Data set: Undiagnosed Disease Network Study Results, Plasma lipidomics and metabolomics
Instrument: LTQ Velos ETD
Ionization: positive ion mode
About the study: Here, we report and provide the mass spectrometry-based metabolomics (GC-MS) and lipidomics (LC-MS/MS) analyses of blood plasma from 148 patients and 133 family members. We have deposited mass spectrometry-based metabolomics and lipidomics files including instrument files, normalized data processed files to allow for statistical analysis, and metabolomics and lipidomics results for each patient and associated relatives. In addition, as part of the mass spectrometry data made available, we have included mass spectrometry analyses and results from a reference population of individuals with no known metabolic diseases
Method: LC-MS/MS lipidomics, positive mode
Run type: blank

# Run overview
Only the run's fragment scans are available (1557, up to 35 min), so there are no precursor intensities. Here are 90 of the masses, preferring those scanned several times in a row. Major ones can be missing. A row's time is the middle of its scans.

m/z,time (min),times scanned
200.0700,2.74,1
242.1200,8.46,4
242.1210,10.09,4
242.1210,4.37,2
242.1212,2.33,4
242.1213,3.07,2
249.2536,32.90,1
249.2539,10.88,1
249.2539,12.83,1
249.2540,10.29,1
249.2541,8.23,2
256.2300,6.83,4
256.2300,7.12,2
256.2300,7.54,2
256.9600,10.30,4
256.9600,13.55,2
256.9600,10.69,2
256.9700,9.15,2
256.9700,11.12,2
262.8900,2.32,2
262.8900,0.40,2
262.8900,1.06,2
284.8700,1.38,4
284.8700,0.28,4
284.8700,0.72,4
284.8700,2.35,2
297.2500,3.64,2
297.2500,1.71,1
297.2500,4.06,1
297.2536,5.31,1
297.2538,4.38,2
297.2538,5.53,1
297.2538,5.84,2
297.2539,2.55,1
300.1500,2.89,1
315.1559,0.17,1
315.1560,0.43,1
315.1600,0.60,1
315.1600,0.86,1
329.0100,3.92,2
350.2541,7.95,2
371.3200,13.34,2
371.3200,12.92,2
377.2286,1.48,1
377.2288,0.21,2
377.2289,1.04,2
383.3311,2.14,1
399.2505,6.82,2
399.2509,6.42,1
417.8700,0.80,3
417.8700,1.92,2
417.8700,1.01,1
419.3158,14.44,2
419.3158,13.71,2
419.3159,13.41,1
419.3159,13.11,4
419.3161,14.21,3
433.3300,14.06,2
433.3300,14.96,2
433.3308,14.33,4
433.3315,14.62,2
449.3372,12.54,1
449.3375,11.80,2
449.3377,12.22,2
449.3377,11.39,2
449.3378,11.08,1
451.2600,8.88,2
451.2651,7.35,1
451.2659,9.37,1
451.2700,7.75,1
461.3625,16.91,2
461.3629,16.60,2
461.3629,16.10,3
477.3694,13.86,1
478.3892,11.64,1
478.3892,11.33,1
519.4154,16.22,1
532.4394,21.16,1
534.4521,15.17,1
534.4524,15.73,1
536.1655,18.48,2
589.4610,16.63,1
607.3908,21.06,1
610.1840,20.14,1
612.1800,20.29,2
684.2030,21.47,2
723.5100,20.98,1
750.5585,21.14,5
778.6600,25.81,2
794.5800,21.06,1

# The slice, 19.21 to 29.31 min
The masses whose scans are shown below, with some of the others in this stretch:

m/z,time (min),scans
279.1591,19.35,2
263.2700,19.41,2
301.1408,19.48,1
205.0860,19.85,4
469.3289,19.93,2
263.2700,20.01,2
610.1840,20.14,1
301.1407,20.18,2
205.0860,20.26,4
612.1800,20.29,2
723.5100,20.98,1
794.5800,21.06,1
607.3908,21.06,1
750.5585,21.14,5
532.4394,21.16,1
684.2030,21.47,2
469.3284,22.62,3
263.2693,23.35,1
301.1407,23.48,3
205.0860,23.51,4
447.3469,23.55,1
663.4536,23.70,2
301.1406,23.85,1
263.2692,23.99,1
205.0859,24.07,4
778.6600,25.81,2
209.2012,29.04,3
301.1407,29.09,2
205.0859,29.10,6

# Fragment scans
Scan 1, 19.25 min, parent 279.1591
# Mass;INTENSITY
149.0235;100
C16H23O4+; most likely C16H22O4 as [M+H]+. No structure assigned. Class: Benzene and substituted derivatives.
Chance of each structure for C16H22O4 [M+H]+: Dibutyl phthalate, CCCCOC(=O)c1ccccc1C(=O)OCCCC (0.26); Octyl hydrogen phthalate, CCCCCCCCOC(=O)c1ccccc1C(=O)O (0.06); Diisobutyl phthalate, CC(C)COC(=O)c1ccccc1C(=O)OCC(C)C (0.06); something else (0.62)
Fragment ions: m/z 149.0235 C8H5O3+ loss of C8H18O

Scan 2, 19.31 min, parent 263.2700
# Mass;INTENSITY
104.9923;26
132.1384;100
Tentative composition C14H35N2O2+. This scan alone may not settle the call.
Fragment ions: m/z 132.1384 C7H18NO+ loss of C7H17NO

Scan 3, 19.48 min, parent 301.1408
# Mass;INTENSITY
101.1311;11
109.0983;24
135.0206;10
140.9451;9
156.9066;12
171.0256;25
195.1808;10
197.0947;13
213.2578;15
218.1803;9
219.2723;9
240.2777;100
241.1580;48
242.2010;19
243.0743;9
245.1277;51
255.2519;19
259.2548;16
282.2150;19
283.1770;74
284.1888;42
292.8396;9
The ion is C16H22NaO4+. Another ion of the same compound would help confirm this. Much of the strong signal is not assigned to this ion.

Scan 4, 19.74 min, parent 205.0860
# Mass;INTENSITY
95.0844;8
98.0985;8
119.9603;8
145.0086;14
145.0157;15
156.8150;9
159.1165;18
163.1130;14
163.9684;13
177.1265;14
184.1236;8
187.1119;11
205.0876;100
Tentative composition C12H13O3+. This scan alone may not settle the call.

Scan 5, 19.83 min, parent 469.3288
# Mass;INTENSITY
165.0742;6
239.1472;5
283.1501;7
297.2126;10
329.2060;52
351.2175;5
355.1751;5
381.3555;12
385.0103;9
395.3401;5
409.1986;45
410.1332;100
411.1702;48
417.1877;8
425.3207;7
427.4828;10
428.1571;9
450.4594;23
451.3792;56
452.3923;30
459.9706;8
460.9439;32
Tentative composition C28H46NaO4+. Another ion of the same compound would help confirm this.

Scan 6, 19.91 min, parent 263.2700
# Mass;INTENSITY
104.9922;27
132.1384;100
Tentative composition C14H35N2O2+. This scan alone may not settle the call.
Fragment ions: m/z 132.1384 C7H18NO+ loss of C7H17NO

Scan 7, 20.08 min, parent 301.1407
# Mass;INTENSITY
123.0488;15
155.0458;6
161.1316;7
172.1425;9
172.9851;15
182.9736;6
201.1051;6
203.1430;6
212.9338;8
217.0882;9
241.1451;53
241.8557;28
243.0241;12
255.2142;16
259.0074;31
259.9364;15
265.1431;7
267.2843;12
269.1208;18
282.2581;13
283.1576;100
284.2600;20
The ion is C16H22NaO4+. Another ion of the same compound would help confirm this. Much of the strong signal is not assigned to this ion.

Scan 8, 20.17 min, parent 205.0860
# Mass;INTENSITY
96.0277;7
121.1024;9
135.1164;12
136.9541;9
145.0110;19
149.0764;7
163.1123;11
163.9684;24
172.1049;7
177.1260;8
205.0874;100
Tentative composition C12H13O3+. This scan alone may not settle the call.

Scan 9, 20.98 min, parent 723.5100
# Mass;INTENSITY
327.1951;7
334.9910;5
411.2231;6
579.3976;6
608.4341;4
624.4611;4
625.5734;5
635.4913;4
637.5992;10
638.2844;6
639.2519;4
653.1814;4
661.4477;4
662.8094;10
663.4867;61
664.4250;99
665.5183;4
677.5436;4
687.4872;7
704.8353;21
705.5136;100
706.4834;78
Mass differences fit NH3 to 706.4834, C2H4O2 to 663.4867. Formula: undetermined. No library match.

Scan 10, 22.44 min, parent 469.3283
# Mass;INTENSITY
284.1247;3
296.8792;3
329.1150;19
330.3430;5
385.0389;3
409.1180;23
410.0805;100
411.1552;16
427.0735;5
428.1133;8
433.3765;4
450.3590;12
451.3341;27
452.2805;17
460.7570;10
Tentative composition C28H46NaO4+. Another ion of the same compound would help confirm this. Much of the strong signal is not assigned to this ion.

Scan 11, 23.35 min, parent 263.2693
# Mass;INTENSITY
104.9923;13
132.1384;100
Tentative composition C14H35N2O2+.
Fragment ions: m/z 132.1384 C7H18NO+ loss of C7H17NO

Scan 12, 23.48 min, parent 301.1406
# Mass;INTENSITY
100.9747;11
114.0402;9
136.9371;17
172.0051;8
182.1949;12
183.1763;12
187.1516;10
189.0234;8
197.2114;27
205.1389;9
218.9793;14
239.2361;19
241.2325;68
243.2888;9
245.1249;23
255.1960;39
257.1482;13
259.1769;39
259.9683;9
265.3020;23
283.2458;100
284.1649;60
The ion is C16H22NaO4+. Another ion of the same compound would help confirm this. Much of the strong signal is not assigned to this ion.

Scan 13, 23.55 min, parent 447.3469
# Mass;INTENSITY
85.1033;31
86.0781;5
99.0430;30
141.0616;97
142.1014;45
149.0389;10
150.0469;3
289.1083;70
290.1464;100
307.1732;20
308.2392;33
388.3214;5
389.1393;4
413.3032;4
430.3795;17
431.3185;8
Tentative composition C28H47O4+. This scan alone may not settle the call. Much of the strong signal is not assigned to this ion.

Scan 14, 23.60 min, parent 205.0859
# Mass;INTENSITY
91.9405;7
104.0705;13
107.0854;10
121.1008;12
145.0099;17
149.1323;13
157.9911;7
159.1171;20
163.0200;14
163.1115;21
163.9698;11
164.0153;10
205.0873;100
Tentative composition C12H13O3+. This scan alone may not settle the call.

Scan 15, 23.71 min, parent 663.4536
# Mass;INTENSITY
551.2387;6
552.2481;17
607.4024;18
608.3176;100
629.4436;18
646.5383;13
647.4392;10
The ion is C42H64O4P+. This scan alone may not settle the call. Much of the strong signal is not assigned to this ion.

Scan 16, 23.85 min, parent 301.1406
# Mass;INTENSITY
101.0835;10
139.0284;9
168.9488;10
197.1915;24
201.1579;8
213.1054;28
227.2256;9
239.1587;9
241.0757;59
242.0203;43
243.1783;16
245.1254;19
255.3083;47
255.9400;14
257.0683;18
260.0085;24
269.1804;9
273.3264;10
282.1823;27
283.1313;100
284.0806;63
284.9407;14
The ion is C16H22NaO4+. Another ion of the same compound would help confirm this. Much of the strong signal is not assigned to this ion.

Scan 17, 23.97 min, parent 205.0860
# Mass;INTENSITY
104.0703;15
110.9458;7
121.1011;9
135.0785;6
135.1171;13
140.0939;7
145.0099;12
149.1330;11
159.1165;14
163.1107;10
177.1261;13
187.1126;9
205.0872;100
Tentative composition C12H13O3+. This spectrum alone may not be enough to confirm it.

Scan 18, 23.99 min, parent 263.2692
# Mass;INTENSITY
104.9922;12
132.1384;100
Tentative composition C14H35N2O2+.
Fragment ions: m/z 132.1384 C7H18NO+ loss of C7H17NO

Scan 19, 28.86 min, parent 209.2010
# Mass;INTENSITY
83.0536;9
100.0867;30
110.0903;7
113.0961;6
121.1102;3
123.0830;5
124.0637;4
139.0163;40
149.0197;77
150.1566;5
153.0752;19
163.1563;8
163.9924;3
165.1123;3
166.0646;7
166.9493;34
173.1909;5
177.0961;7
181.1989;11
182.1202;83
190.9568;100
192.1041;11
Formula: undetermined. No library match.

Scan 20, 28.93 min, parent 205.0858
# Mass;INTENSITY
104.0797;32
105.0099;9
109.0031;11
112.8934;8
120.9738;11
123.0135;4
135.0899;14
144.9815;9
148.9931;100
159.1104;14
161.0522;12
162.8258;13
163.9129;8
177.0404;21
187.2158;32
The ion is C12H13O3+. This scan alone may not settle the call. Much of the strong signal is not assigned to this ion.

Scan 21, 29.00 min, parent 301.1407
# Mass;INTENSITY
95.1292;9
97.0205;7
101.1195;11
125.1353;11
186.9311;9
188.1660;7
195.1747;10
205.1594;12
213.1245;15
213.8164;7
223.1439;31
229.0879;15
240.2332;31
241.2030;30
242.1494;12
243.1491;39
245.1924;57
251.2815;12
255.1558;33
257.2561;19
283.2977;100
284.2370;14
Tentative composition C16H22NaO4+. This scan alone may not settle the call. Much of the strong signal is not assigned to this ion.

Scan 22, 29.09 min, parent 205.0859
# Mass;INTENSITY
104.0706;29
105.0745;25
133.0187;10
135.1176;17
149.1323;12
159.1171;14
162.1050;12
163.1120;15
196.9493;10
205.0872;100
The ion is C12H13O3+. This scan alone may not settle the call.

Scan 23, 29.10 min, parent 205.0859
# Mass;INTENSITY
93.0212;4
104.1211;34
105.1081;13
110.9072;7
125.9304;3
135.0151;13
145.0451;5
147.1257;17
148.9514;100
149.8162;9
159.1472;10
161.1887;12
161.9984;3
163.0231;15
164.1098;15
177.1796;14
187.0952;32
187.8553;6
Tentative composition C12H13O3+. This scan alone may not settle the call. Much of the strong signal is not assigned to this ion.

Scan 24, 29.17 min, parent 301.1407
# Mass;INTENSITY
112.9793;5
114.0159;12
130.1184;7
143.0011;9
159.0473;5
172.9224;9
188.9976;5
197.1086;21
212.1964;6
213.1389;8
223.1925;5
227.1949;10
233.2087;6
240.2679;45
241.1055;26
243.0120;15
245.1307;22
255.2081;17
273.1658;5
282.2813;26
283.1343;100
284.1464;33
Tentative composition C16H22NaO4+. This scan alone may not settle the call. Much of the strong signal is not assigned to this ion.

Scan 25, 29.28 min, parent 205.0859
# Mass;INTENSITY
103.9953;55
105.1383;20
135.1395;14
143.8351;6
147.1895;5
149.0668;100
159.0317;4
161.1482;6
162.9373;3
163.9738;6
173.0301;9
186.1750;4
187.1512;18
Tentative composition C12H13O3+. This scan alone may not settle the call. Much of the strong signal is not assigned to this ion.

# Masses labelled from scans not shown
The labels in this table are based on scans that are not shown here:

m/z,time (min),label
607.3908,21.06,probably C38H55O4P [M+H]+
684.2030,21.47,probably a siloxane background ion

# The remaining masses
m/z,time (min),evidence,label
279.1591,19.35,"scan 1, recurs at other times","probably C16H22O4 [M+H]+ (perhaps background, or a peak's tail)"
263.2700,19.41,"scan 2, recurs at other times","tentatively C14H35N2O2+ (perhaps background, or a peak's tail)"
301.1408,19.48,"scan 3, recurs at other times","probably C16H22NaO4+ (the spectrum may be mixed) (perhaps background, or a peak's tail)"
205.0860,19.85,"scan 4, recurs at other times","tentatively C12H13O3+ (perhaps background, or a peak's tail)"
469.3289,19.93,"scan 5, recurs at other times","tentatively C28H46NaO4+ (perhaps background, or a peak's tail)"
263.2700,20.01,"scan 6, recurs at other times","tentatively C14H35N2O2+ (perhaps background, or a peak's tail)"
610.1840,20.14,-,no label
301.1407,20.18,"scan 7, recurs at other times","probably C16H22NaO4+ (the spectrum may be mixed) (perhaps background, or a peak's tail)"
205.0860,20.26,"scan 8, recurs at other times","tentatively C12H13O3+ (perhaps background, or a peak's tail)"
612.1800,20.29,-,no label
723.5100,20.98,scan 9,no label
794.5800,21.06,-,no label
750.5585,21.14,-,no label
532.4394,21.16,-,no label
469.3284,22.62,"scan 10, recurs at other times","tentatively C28H46NaO4+ (the spectrum may be mixed) (perhaps background, or a peak's tail)"
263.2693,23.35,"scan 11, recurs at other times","tentatively C14H35N2O2+ (perhaps background, or a peak's tail)"
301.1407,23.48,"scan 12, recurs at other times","probably C16H22NaO4+ (the spectrum may be mixed) (perhaps background, or a peak's tail)"
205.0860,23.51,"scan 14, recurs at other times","tentatively C12H13O3+ (perhaps background, or a peak's tail)"
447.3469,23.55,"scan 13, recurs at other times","tentatively C28H47O4+ (the spectrum may be mixed) (perhaps background, or a peak's tail)"
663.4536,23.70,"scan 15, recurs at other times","probably C42H64O4P+ (the spectrum may be mixed) (perhaps background, or a peak's tail)"
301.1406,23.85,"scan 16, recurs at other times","probably C16H22NaO4+ (the spectrum may be mixed) (perhaps background, or a peak's tail)"
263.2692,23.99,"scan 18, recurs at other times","tentatively C14H35N2O2+ (perhaps background, or a peak's tail)"
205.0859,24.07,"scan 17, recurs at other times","tentatively C12H13O3+ (perhaps background, or a peak's tail)"
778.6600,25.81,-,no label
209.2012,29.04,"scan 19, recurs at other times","no label (perhaps background, or a peak's tail)"
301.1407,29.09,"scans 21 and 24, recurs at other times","tentatively C16H22NaO4+ (the spectrum may be mixed) (perhaps background, or a peak's tail)"
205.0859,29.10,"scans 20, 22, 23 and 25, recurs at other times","probably C12H13O3+ (the spectrum may be mixed) (perhaps background, or a peak's tail)"